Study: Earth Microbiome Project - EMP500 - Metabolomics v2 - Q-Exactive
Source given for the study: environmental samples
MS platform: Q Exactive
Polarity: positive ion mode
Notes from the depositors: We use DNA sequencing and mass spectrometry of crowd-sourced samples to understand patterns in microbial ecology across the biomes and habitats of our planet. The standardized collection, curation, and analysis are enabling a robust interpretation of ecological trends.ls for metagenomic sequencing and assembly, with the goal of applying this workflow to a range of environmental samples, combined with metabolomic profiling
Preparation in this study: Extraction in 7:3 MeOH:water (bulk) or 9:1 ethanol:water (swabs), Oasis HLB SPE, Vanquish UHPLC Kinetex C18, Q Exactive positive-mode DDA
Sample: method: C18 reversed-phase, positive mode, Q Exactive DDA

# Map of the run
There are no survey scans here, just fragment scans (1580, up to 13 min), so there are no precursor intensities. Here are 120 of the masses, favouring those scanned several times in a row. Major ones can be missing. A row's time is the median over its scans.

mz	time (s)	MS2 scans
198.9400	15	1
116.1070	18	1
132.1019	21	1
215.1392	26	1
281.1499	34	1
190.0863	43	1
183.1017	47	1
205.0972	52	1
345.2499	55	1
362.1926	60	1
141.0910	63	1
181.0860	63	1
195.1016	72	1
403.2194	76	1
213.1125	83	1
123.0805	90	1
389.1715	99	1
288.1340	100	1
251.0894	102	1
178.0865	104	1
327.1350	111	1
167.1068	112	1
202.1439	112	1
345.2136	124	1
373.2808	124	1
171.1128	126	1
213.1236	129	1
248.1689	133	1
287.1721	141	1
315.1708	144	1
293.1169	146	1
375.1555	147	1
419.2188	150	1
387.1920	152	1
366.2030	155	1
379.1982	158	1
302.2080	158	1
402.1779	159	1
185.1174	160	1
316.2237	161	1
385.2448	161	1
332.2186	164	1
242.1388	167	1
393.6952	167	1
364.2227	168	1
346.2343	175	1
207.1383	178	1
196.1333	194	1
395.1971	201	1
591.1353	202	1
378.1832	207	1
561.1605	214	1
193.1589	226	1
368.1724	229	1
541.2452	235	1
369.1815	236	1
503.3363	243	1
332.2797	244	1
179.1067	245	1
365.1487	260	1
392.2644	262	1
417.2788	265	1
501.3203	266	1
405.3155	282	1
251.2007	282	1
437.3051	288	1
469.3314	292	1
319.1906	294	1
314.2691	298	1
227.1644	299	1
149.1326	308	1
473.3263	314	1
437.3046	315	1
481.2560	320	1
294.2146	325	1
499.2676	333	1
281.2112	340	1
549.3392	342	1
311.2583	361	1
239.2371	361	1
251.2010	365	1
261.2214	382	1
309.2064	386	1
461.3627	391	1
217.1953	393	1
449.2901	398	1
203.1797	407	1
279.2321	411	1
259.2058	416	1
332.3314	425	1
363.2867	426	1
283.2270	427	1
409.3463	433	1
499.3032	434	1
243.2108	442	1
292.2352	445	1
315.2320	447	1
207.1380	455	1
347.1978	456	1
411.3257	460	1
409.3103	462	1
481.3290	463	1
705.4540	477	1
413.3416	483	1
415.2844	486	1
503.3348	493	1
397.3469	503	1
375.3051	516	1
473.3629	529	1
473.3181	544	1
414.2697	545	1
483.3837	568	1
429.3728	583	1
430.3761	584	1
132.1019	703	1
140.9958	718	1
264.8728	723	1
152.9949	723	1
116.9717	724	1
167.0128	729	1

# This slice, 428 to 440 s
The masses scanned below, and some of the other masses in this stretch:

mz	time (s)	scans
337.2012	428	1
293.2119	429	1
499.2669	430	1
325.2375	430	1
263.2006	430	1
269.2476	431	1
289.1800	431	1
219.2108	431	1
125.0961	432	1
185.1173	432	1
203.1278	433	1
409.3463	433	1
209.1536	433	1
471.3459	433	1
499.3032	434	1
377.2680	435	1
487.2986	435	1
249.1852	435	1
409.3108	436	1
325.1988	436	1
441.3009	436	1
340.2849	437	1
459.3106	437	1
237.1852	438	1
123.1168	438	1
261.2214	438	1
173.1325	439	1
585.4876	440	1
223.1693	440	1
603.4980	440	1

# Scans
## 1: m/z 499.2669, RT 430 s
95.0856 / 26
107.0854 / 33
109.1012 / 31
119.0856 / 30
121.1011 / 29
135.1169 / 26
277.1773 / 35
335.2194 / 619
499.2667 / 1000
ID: Ion C27H40NaO7+, likely [M+Na]+ of C27H40O7; structure open.
Annotated peaks:
- m/z 499.2667 precursor
- m/z 335.2194 C18H32NaO4+ loss of C9H8O3
- m/z 277.1773 C15H26NaO3+
- m/z 119.0856 C9H11+
- m/z 109.1012 C8H13+
- m/z 107.0854 C8H11+
- m/z 95.0856 C7H11+

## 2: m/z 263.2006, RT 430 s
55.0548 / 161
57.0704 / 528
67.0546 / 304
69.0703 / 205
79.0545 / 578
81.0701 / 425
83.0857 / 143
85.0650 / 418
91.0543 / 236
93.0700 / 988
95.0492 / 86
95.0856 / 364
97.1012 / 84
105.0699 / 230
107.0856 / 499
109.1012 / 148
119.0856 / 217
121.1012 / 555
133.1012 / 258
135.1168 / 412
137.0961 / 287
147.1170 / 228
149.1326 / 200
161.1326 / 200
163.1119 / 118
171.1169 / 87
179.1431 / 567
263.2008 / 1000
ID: Tentatively the lipid FA 17:3;O (C17H28O3, [M+H-H2O]+).
Annotated peaks:
- m/z 263.2008 precursor
- m/z 179.1431 C12H19O+ loss of C5H8O
- m/z 163.1119 C11H15O+ loss of C6H12O
- m/z 161.1326 C12H17+ loss of C5H10O2
- m/z 149.1326 C11H17+ loss of C6H10O2
- m/z 137.0961 C9H13O+ loss of C8H14O
- m/z 119.0856 C9H11+ loss of C8H16O2
- m/z 109.1012 C8H13+ loss of C9H14O2
- m/z 107.0856 C8H11+ loss of C9H16O2
- m/z 105.0699 C8H9+ loss of C9H18O2
- m/z 97.1012 C7H13+ loss of C10H14O2
- m/z 95.0856 C7H11+ loss of C10H16O2
- m/z 95.0492 C6H7O+ loss of C11H20O
- m/z 93.0700 C7H9+ loss of C10H18O2
- m/z 91.0543 C7H7+ loss of C10H20O2
- m/z 85.0650 C5H9O+ loss of C12H18O
- m/z 83.0857 C6H11+ loss of C11H16O2
- m/z 81.0701 C6H9+ loss of C11H18O2
- m/z 79.0545 C6H7+ loss of C11H20O2
- m/z 69.0703 C5H9+ loss of C12H18O2
- m/z 67.0546 C5H7+ loss of C12H20O2
- m/z 57.0704 C4H9+
- m/z 55.0548 C4H7+

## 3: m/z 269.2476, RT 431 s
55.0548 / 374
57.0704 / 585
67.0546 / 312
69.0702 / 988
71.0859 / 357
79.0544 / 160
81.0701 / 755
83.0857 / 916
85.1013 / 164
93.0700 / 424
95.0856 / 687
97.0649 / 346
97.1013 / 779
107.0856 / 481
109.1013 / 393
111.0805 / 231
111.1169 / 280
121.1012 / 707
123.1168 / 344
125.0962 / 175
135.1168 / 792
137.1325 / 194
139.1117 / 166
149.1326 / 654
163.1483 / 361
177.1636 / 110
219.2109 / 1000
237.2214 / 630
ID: Ion formula C17H33O2+; adduct and structure open. Class: Fatty Acyls.
Candidates for C17H34O3 [M+H-H2O]+, with the chance of each:
- methyl 7-hydroxyhexadecanoate, CCCCCCCCCC(O)CCCCCC(=O)OC, p=7%
- methyl 10-hydroxyhexadecanoate, CCCCCCC(O)CCCCCCCCC(=O)OC, p=7%
- methyl 8-hydroxyhexadecanoate, CCCCCCCCC(O)CCCCCCC(=O)OC, p=6%
- methyl 6-hydroxyhexadecanoate, CCCCCCCCCCC(O)CCCCC(=O)OC, p=5%
- methyl 9-hydroxyhexadecanoate, CCCCCCCC(O)CCCCCCCC(=O)OC, p=3%
- not listed, p=72%
Annotated peaks:
- m/z 237.2214 C16H29O+ loss of CH4O
- m/z 219.2109 C16H27+
- m/z 139.1117 C9H15O+ loss of C8H18O
- m/z 137.1325 C10H17+ loss of C7H16O2
- m/z 125.0962 C8H13O+ loss of C9H20O
- m/z 123.1168 C9H15+ loss of C8H18O2
- m/z 111.1169 C8H15+ loss of C9H18O2
- m/z 111.0805 C7H11O+ loss of C10H22O
- m/z 109.1013 C8H13+ loss of C9H20O2
- m/z 107.0856 C8H11+
- m/z 97.1013 C7H13+ loss of C10H20O2
- m/z 97.0649 C6H9O+ loss of C11H24O
- m/z 95.0856 C7H11+ loss of C10H22O2
- m/z 93.0700 C7H9+
- m/z 85.1013 C6H13+ loss of C11H20O2
- m/z 83.0857 C6H11+ loss of C11H22O2
- m/z 81.0701 C6H9+ loss of C11H24O2
- m/z 79.0544 C6H7+
- m/z 71.0859 C5H11+ loss of C12H22O2
- m/z 69.0702 C5H9+
- m/z 67.0546 C5H7+
- m/z 57.0704 C4H9+
- m/z 55.0548 C4H7+

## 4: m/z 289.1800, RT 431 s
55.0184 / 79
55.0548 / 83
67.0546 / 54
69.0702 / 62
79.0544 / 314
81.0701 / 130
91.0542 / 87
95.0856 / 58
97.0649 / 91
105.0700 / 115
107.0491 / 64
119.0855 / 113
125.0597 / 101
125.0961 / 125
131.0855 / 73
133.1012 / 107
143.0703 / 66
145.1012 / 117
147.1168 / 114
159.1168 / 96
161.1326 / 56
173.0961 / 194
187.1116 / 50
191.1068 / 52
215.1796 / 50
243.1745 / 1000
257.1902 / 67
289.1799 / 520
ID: Ion formula C18H25O3+; adduct and structure open.
Annotated peaks:
- m/z 289.1799 precursor
- m/z 243.1745 C17H23O+ loss of CH2O2
- m/z 215.1796 C16H23+ loss of C2H2O3
- m/z 191.1068 C12H15O2+ loss of C6H10O
- m/z 187.1116 C13H15O+ loss of C5H10O2
- m/z 173.0961 C12H13O+ loss of C6H12O2
- m/z 161.1326 C12H17+ loss of C6H8O3
- m/z 159.1168 C12H15+ loss of C6H10O3
- m/z 145.1012 C11H13+ loss of C7H12O3
- m/z 143.0703 C7H11O3+ loss of C11H14
- m/z 131.0855 C10H11+ loss of C8H14O3
- m/z 125.0961 C8H13O+ loss of C10H12O2
- m/z 125.0597 C7H9O2+ loss of C11H16O
- m/z 119.0855 C9H11+ loss of C9H14O3
- m/z 107.0491 C7H7O+ loss of C11H18O2
- m/z 105.0700 C8H9+ loss of C10H16O3
- m/z 97.0649 C6H9O+ loss of C12H16O2
- m/z 95.0856 C7H11+ loss of C11H14O3
- m/z 91.0542 C7H7+ loss of C11H18O3
- m/z 81.0701 C6H9+
- m/z 79.0544 C6H7+
- m/z 69.0702 C5H9+
- m/z 67.0546 C5H7+
- m/z 55.0548 C4H7+
- m/z 55.0184 C3H3O+

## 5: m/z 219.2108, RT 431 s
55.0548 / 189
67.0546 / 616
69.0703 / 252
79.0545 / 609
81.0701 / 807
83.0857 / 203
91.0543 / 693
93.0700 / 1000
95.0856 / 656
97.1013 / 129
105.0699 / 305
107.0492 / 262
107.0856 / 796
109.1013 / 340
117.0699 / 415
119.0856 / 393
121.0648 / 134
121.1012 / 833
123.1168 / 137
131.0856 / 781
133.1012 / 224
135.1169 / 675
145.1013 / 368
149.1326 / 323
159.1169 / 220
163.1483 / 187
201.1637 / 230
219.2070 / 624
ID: Ion formula C16H27+; adduct and structure open.
Annotated peaks:
- m/z 163.1483 C12H19+ loss of C4H8
- m/z 149.1326 C11H17+ loss of C5H10
- m/z 123.1168 C9H15+ loss of C7H12
- m/z 119.0856 C9H11+ loss of C7H16
- m/z 109.1013 C8H13+ loss of C8H14
- m/z 107.0856 C8H11+ loss of C8H16
- m/z 105.0699 C8H9+ loss of C8H18
- m/z 97.1013 C7H13+ loss of C9H14
- m/z 95.0856 C7H11+ loss of C9H16
- m/z 93.0700 C7H9+ loss of C9H18
- m/z 91.0543 C7H7+ loss of C9H20
- m/z 83.0857 C6H11+ loss of C10H16
- m/z 81.0701 C6H9+ loss of C10H18
- m/z 79.0545 C6H7+ loss of C10H20
- m/z 69.0703 C5H9+ loss of C11H18
- m/z 67.0546 C5H7+ loss of C11H20
- m/z 55.0548 C4H7+ loss of C12H20

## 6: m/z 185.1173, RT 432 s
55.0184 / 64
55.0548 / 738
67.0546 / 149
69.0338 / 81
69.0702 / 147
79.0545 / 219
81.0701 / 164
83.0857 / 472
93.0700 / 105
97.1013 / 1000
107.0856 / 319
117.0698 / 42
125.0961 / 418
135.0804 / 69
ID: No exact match. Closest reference: Azelaic acid, O=C(O)CCCCCCCC(=O)O ([M+H-H2O]+ 171.1016), shifted by +14.0157 (+CH2). Ion formula C10H17O3+. Most simply one more CH2 (methylated form or homolog), position undetermined.
Annotated peaks:
- m/z 135.0804 C9H11O+
- m/z 125.0961 C8H13O+ loss of C2H4O2
- m/z 107.0856 C8H11+ loss of C2H6O3
- m/z 97.1013 C7H13+ loss of C3H4O3
- m/z 93.0700 C7H9+ loss of C3H8O3
- m/z 83.0857 C6H11+ loss of C4H6O3
- m/z 81.0701 C6H9+ loss of C4H8O3
- m/z 79.0545 C6H7+ loss of C4H10O3
- m/z 69.0702 C5H9+ loss of C5H8O3
- m/z 69.0338 C4H5O+ loss of C6H12O2
- m/z 67.0546 C5H7+ loss of C5H10O3
- m/z 55.0548 C4H7+ loss of C6H10O3
- m/z 55.0184 C3H3O+ loss of C7H14O2

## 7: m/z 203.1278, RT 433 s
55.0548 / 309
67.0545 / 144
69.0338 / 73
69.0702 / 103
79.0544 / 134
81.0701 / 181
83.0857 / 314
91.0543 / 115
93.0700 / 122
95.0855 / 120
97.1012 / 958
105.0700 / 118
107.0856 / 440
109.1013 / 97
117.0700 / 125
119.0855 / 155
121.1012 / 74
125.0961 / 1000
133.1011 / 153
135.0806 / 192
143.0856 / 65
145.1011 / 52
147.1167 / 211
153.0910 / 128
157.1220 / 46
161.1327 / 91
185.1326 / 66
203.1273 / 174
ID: [M+H]+ of C10H18O4; best candidate, uncertain: COC(=O)CCCCCCCC(=O)O.
Candidates for C10H18O4 [M+H]+, with the chance of each:
- COC(=O)CCCCCCCC(=O)O, p=64%
- Sebacic acid, O=C(O)CCCCCCCCC(=O)O, p=9%
- not listed, p=27%
Annotated peaks:
- m/z 203.1273 precursor
- m/z 157.1220 C9H17O2+ loss of CH2O2
- m/z 153.0910 C9H13O2+
- m/z 135.0806 C9H11O+
- m/z 125.0961 C8H13O+ loss of C2H6O3
- m/z 119.0855 C9H11+
- m/z 117.0700 C9H9+
- m/z 109.1013 C8H13+ loss of C2H6O4
- m/z 107.0856 C8H11+
- m/z 105.0700 C8H9+
- m/z 97.1012 C7H13+ loss of C3H6O4
- m/z 95.0855 C7H11+ loss of C3H8O4
- m/z 93.0700 C7H9+
- m/z 91.0543 C7H7+
- m/z 83.0857 C6H11+ loss of C4H8O4
- m/z 81.0701 C6H9+ loss of C4H10O4
- m/z 79.0544 C6H7+
- m/z 69.0702 C5H9+ loss of C5H10O4
- m/z 69.0338 C4H5O+ loss of C6H14O3
- m/z 67.0545 C5H7+ loss of C5H12O4
- m/z 55.0548 C4H7+ loss of C6H12O4

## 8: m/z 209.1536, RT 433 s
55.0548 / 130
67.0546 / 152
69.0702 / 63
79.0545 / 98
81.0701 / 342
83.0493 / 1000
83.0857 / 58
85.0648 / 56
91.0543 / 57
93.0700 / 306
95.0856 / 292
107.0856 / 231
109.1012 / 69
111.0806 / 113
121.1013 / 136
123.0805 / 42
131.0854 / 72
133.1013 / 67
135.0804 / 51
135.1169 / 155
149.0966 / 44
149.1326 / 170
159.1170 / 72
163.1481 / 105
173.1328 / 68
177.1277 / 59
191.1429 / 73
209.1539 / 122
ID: Ion formula C13H21O2+; adduct and structure open.
Annotated peaks:
- m/z 209.1539 precursor
- m/z 191.1429 C13H19O+ loss of H2O
- m/z 177.1277 C12H17O+ loss of CH4O
- m/z 173.1328 C13H17+ loss of 2 H2O
- m/z 163.1481 C12H19+ loss of CH2O2
- m/z 159.1170 C12H15+
- m/z 149.1326 C11H17+ loss of C2H4O2
- m/z 149.0966 C10H13O+ loss of C3H8O
- m/z 135.0804 C9H11O+ loss of C4H10O
- m/z 131.0854 C10H11+
- m/z 123.0805 C8H11O+ loss of C5H10O
- m/z 111.0806 C7H11O+ loss of C6H10O
- m/z 109.1012 C8H13+ loss of C5H8O2
- m/z 107.0856 C8H11+ loss of C5H10O2
- m/z 95.0856 C7H11+ loss of C6H10O2
- m/z 93.0700 C7H9+ loss of C6H12O2
- m/z 91.0543 C7H7+ loss of C6H14O2
- m/z 85.0648 C5H9O+ loss of C8H12O
- m/z 83.0857 C6H11+ loss of C7H10O2
- m/z 83.0493 C5H7O+ loss of C8H14O
- m/z 81.0701 C6H9+ loss of C7H12O2
- m/z 79.0545 C6H7+ loss of C7H14O2
- m/z 69.0702 C5H9+ loss of C8H12O2
- m/z 67.0546 C5H7+ loss of C8H14O2
- m/z 55.0548 C4H7+ loss of C9H14O2

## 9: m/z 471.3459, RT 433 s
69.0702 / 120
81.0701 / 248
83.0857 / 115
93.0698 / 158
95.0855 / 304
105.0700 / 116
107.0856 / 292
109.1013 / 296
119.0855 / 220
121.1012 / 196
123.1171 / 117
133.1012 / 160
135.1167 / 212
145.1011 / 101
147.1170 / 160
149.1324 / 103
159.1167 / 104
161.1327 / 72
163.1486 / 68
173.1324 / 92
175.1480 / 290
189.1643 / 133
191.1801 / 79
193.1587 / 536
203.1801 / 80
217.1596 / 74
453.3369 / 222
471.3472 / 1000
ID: Ion C30H47O4+, likely [M+H]+ of C30H46O4; structure open.
Annotated peaks:
- m/z 471.3472 precursor
- m/z 453.3369 C30H45O3+ loss of H2O
- m/z 217.1596 C15H21O+
- m/z 203.1801 C15H23+
- m/z 193.1587 C13H21O+
- m/z 191.1801 C14H23+
- m/z 189.1643 C14H21+
- m/z 175.1480 C13H19+
- m/z 173.1324 C13H17+
- m/z 163.1486 C12H19+
- m/z 161.1327 C12H17+
- m/z 159.1167 C12H15+
- m/z 149.1324 C11H17+
- m/z 145.1011 C11H13+
- m/z 123.1171 C9H15+
- m/z 119.0855 C9H11+
- m/z 109.1013 C8H13+
- m/z 107.0856 C8H11+
- m/z 105.0700 C8H9+
- m/z 95.0855 C7H11+
- m/z 93.0698 C7H9+
- m/z 83.0857 C6H11+
- m/z 81.0701 C6H9+
- m/z 69.0702 C5H9+

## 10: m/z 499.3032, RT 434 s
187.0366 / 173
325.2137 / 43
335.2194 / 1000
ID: Tentative composition C28H44NaO6+. This ion alone may not settle the call.
Annotated peaks:
- m/z 335.2194 C18H32NaO4+ loss of C10H12O2
- m/z 325.2137 C20H30NaO2+ loss of C8H14O4
- m/z 187.0366 C9H8NaO3+

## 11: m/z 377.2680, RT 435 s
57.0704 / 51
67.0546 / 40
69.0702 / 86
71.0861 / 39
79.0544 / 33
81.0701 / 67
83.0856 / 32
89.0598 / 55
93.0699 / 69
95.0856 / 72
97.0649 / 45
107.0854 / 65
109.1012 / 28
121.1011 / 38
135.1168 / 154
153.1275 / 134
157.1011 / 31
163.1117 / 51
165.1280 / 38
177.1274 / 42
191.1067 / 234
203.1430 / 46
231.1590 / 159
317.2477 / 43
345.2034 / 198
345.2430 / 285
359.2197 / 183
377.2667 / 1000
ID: Ion C23H37O4+, likely [M+H]+ of C23H36O4; structure open.
Annotated peaks:
- m/z 377.2667 precursor
- m/z 345.2430 C22H33O3+ loss of CH4O
- m/z 317.2477 C21H33O2+ loss of C2H4O2
- m/z 231.1590 C12H23O4+ loss of C11H14
- m/z 203.1430 C14H19O+ loss of C9H18O3
- m/z 191.1067 C12H15O2+ loss of C11H22O2
- m/z 177.1274 C12H17O+
- m/z 165.1280 C11H17O+
- m/z 163.1117 C11H15O+
- m/z 157.1011 C12H13+
- m/z 153.1275 C10H17O+
- m/z 109.1012 C8H13+
- m/z 107.0854 C8H11+
- m/z 97.0649 C6H9O+
- m/z 95.0856 C7H11+
- m/z 93.0699 C7H9+
- m/z 83.0856 C6H11+
- m/z 81.0701 C6H9+
- m/z 79.0544 C6H7+
- m/z 71.0861 C5H11+
- m/z 69.0702 C5H9+
- m/z 67.0546 C5H7+
- m/z 57.0704 C4H9+

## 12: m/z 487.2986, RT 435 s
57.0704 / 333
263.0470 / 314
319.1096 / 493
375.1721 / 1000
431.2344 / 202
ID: Tentative composition C29H44O4P+.
Annotated peaks:
- m/z 431.2344 C25H36O4P+ loss of C4H8
- m/z 375.1721 C21H28O4P+ loss of C8H16
- m/z 319.1096 C17H20O4P+ loss of C12H24
- m/z 263.0470 C13H12O4P+
- m/z 57.0704 C4H9+

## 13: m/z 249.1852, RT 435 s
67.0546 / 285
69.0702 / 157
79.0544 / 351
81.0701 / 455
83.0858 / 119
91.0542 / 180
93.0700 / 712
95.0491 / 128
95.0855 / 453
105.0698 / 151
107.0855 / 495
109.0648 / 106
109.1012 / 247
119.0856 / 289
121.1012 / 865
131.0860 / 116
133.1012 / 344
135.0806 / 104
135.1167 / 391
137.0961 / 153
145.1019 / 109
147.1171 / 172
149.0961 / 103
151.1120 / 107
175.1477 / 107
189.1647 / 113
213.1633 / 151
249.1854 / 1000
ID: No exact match. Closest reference: FA 18:3;O ([M+H-H2O]+ 277.2162), shifted by -28.0313 (-C2H4). Ion formula C16H25O2+. The scaffold is a hypothesis.
Annotated peaks:
- m/z 249.1854 precursor
- m/z 213.1633 C16H21+ loss of 2 H2O
- m/z 175.1477 C13H19+ loss of C3H6O2
- m/z 149.0961 C10H13O+ loss of C6H12O
- m/z 145.1019 C11H13+ loss of C5H12O2
- m/z 137.0961 C9H13O+ loss of C7H12O
- m/z 131.0860 C10H11+ loss of C6H14O2
- m/z 119.0856 C9H11+ loss of C7H14O2
- m/z 109.1012 C8H13+ loss of C8H12O2
- m/z 109.0648 C7H9O+ loss of C9H16O
- m/z 107.0855 C8H11+ loss of C8H14O2
- m/z 105.0698 C8H9+ loss of C8H16O2
- m/z 95.0855 C7H11+ loss of C9H14O2
- m/z 95.0491 C6H7O+ loss of C10H18O
- m/z 93.0700 C7H9+ loss of C9H16O2
- m/z 91.0542 C7H7+ loss of C9H18O2
- m/z 83.0858 C6H11+ loss of C10H14O2
- m/z 81.0701 C6H9+ loss of C10H16O2
- m/z 79.0544 C6H7+ loss of C10H18O2
- m/z 69.0702 C5H9+ loss of C11H16O2
- m/z 67.0546 C5H7+ loss of C11H18O2

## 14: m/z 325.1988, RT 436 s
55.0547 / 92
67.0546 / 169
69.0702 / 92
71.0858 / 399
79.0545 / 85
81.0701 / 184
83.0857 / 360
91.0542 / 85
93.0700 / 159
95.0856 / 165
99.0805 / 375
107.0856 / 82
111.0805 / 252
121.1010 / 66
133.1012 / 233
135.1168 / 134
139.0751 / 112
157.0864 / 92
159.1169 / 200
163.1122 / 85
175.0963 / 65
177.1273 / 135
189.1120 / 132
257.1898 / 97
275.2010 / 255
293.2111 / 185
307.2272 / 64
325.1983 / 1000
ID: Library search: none. Ranked ion formulas (unconfirmed): C16H30NaO5+ 0.10. By mass alone: 159.1169 C12H15+, 157.0864 C8H13O3+, 111.0805 C7H11O+, 107.0856 C8H11+, 99.0805 C6H11O+, 95.0856 C7H11+, 93.0700 C7H9+, 91.0542 C7H7+, 83.0857 C6H11+, 81.0701 C6H9+, 79.0545 C6H7+, 71.0858 C5H11+, 69.0702 C5H9+, 67.0546 C5H7+, 55.0547 C4H7+. Often a marker: 91.0542 (benzyl or tropylium); isomers are possible.

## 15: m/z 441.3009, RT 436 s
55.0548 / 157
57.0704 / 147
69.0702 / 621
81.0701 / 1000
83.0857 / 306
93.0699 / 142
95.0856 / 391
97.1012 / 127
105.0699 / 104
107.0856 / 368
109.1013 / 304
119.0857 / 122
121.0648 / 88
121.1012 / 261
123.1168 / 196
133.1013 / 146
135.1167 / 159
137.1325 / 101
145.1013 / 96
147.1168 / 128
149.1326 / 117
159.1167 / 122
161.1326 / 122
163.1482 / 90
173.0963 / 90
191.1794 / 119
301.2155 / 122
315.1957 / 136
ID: Ion formula C28H41O4+; adduct and structure open.
Annotated peaks:
- m/z 315.1957 C20H27O3+ loss of C8H14O
- m/z 301.2155 C20H29O2+ loss of C8H12O2
- m/z 191.1794 C14H23+
- m/z 173.0963 C12H13O+
- m/z 163.1482 C12H19+
- m/z 161.1326 C12H17+
- m/z 159.1167 C12H15+
- m/z 149.1326 C11H17+
- m/z 145.1013 C11H13+
- m/z 137.1325 C10H17+
- m/z 123.1168 C9H15+
- m/z 121.0648 C8H9O+
- m/z 119.0857 C9H11+
- m/z 109.1013 C8H13+
- m/z 107.0856 C8H11+
- m/z 105.0699 C8H9+
- m/z 97.1012 C7H13+
- m/z 95.0856 C7H11+
- m/z 93.0699 C7H9+
- m/z 83.0857 C6H11+
- m/z 81.0701 C6H9+
- m/z 69.0702 C5H9+
- m/z 57.0704 C4H9+
- m/z 55.0548 C4H7+

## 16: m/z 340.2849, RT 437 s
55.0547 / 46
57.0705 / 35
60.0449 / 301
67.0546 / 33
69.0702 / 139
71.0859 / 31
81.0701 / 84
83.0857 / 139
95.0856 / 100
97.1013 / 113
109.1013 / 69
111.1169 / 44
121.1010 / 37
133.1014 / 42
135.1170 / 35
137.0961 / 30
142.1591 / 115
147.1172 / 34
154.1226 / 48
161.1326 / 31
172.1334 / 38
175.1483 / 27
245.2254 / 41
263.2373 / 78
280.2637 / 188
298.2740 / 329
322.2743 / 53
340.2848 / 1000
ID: Ion formula C20H38NO3+; adduct and structure open.
Annotated peaks:
- m/z 340.2848 precursor
- m/z 322.2743 C20H36NO2+ loss of H2O
- m/z 298.2740 C18H36NO2+ loss of C2H2O
- m/z 280.2637 C18H34NO+ loss of C2H4O2
- m/z 263.2373 C18H31O+ loss of C2H7NO2
- m/z 175.1483 C13H19+
- m/z 172.1334 C9H18NO2+ loss of C11H20O
- m/z 161.1326 C12H17+
- m/z 154.1226 C9H16NO+ loss of C11H22O2
- m/z 142.1591 C9H20N+ loss of C11H18O3
- m/z 137.0961 C9H13O+
- m/z 111.1169 C8H15+
- m/z 109.1013 C8H13+
- m/z 97.1013 C7H13+
- m/z 95.0856 C7H11+
- m/z 83.0857 C6H11+
- m/z 81.0701 C6H9+
- m/z 71.0859 C5H11+
- m/z 69.0702 C5H9+
- m/z 67.0546 C5H7+
- m/z 60.0449 C2H6NO+
- m/z 57.0705 C4H9+
- m/z 55.0547 C4H7+

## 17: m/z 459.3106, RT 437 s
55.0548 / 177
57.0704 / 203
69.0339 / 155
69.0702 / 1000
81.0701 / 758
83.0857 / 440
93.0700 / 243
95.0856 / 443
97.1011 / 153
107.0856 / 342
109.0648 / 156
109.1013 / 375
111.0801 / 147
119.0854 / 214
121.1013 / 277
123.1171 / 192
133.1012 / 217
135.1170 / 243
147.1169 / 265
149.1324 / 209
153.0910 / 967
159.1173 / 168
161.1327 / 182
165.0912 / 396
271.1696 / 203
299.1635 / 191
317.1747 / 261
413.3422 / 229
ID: Ion formula C28H43O5+; adduct and structure open.
Annotated peaks:
- m/z 317.1747 C19H25O4+ loss of C9H18O
- m/z 299.1635 C19H23O3+ loss of C9H20O2
- m/z 271.1696 C18H23O2+ loss of C10H20O3
- m/z 165.0912 C10H13O2+
- m/z 161.1327 C12H17+
- m/z 159.1173 C12H15+
- m/z 153.0910 C9H13O2+
- m/z 149.1324 C11H17+
- m/z 123.1171 C9H15+
- m/z 119.0854 C9H11+
- m/z 111.0801 C7H11O+
- m/z 109.1013 C8H13+
- m/z 109.0648 C7H9O+
- m/z 107.0856 C8H11+
- m/z 97.1011 C7H13+
- m/z 95.0856 C7H11+
- m/z 93.0700 C7H9+
- m/z 83.0857 C6H11+
- m/z 81.0701 C6H9+
- m/z 69.0702 C5H9+
- m/z 69.0339 C4H5O+
- m/z 57.0704 C4H9+
- m/z 55.0548 C4H7+

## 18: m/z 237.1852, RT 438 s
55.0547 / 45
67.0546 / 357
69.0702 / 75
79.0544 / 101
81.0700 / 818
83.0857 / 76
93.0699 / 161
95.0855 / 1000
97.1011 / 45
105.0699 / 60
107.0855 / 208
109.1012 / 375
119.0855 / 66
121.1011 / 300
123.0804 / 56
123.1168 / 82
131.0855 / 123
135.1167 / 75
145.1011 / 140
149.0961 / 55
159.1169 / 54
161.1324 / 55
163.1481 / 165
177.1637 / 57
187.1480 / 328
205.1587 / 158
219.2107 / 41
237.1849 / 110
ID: Ion formula C15H25O2+; adduct and structure open.
Annotated peaks:
- m/z 237.1849 precursor
- m/z 205.1587 C14H21O+ loss of CH4O
- m/z 187.1480 C14H19+
- m/z 177.1637 C13H21+ loss of C2H4O2
- m/z 163.1481 C12H19+ loss of C3H6O2
- m/z 161.1324 C12H17+ loss of C3H8O2
- m/z 159.1169 C12H15+
- m/z 149.0961 C10H13O+ loss of C5H12O
- m/z 123.1168 C9H15+ loss of C6H10O2
- m/z 123.0804 C8H11O+ loss of C7H14O
- m/z 119.0855 C9H11+ loss of C6H14O2
- m/z 109.1012 C8H13+ loss of C7H12O2
- m/z 107.0855 C8H11+ loss of C7H14O2
- m/z 105.0699 C8H9+ loss of C7H16O2
- m/z 97.1011 C7H13+ loss of C8H12O2
- m/z 95.0855 C7H11+ loss of C8H14O2
- m/z 93.0699 C7H9+ loss of C8H16O2
- m/z 83.0857 C6H11+ loss of C9H14O2
- m/z 81.0700 C6H9+ loss of C9H16O2
- m/z 79.0544 C6H7+ loss of C9H18O2
- m/z 69.0702 C5H9+ loss of C10H16O2
- m/z 67.0546 C5H7+ loss of C10H18O2
- m/z 55.0547 C4H7+ loss of C11H18O2

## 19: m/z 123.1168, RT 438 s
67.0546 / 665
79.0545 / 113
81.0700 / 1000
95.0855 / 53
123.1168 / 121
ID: Ion formula C9H15+; adduct and structure open.
Annotated peaks:
- m/z 123.1168 precursor
- m/z 95.0855 C7H11+ loss of C2H4
- m/z 81.0700 C6H9+ loss of C3H6
- m/z 79.0545 C6H7+ loss of C3H8
- m/z 67.0546 C5H7+ loss of C4H8

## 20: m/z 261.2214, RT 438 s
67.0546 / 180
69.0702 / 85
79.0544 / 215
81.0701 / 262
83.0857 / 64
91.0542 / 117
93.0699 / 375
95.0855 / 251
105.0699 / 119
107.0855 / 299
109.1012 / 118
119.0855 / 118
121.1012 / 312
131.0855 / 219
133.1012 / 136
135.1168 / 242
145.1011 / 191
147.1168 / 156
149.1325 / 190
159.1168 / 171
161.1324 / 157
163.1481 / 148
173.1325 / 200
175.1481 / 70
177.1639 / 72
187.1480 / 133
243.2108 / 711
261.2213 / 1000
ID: Tentatively the lipid FA 18:3 (C18H30O2, [M+H-H2O]+).
Annotated peaks:
- m/z 261.2213 precursor
- m/z 243.2108 C18H27+ loss of H2O
- m/z 187.1480 C14H19+ loss of C4H10O
- m/z 177.1639 C13H21+ loss of C5H8O
- m/z 175.1481 C13H19+ loss of C5H10O
- m/z 173.1325 C13H17+ loss of C5H12O
- m/z 163.1481 C12H19+ loss of C6H10O
- m/z 161.1324 C12H17+ loss of C6H12O
- m/z 159.1168 C12H15+ loss of C6H14O
- m/z 149.1325 C11H17+ loss of C7H12O
- m/z 145.1011 C11H13+ loss of C7H16O
- m/z 131.0855 C10H11+ loss of C8H18O
- m/z 119.0855 C9H11+ loss of C9H18O
- m/z 109.1012 C8H13+ loss of C10H16O
- m/z 107.0855 C8H11+ loss of C10H18O
- m/z 105.0699 C8H9+ loss of C10H20O
- m/z 95.0855 C7H11+ loss of C11H18O
- m/z 93.0699 C7H9+ loss of C11H20O
- m/z 91.0542 C7H7+ loss of C11H22O
- m/z 83.0857 C6H11+ loss of C12H18O
- m/z 81.0701 C6H9+ loss of C12H20O
- m/z 79.0544 C6H7+ loss of C12H22O
- m/z 69.0702 C5H9+ loss of C13H20O
- m/z 67.0546 C5H7+ loss of C13H22O

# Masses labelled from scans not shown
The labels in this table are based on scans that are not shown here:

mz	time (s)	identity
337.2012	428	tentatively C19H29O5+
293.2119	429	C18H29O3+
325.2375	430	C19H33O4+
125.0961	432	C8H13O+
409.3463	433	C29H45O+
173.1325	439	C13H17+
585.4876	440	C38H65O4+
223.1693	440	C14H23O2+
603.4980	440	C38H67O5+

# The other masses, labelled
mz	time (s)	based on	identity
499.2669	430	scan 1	probably C27H40O7 [M+Na]+
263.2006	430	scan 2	tentatively FA 17:3;O, C17H28O3 [M+H-H2O]+
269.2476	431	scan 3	C17H33O2+
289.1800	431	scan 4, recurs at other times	C18H25O3+ (perhaps background, or a peak's tail)
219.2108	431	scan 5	C16H27+
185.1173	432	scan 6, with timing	probably [M+H-H2O]+ of the molecule that gives 203.1278 (tentatively COC(=O)CCCCCCCC(=O)O)
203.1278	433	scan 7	tentatively COC(=O)CCCCCCCC(=O)O, C10H18O4 [M+H]+
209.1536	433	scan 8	C13H21O2+
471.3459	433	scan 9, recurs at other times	probably C30H46O4 [M+H]+ (perhaps background, or a peak's tail)
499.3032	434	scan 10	tentatively C28H44NaO6+
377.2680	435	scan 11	probably C23H36O4 [M+H]+
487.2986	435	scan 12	tentatively C29H44O4P+
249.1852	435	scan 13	C16H25O2+
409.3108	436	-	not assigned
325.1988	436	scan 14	not assigned
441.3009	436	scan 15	C28H41O4+
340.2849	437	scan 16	C20H38NO3+
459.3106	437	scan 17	C28H43O5+
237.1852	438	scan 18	C15H25O2+
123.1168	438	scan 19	C9H15+
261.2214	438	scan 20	tentatively FA 18:3, C18H30O2 [M+H-H2O]+

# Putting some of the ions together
- At 433 s, 2 masses probably come from one molecule, tentatively COC(=O)CCCCCCCC(=O)O (C10H18O4): 203.1278 [M+H]+ and 185.1173 [M+H-H2O]+.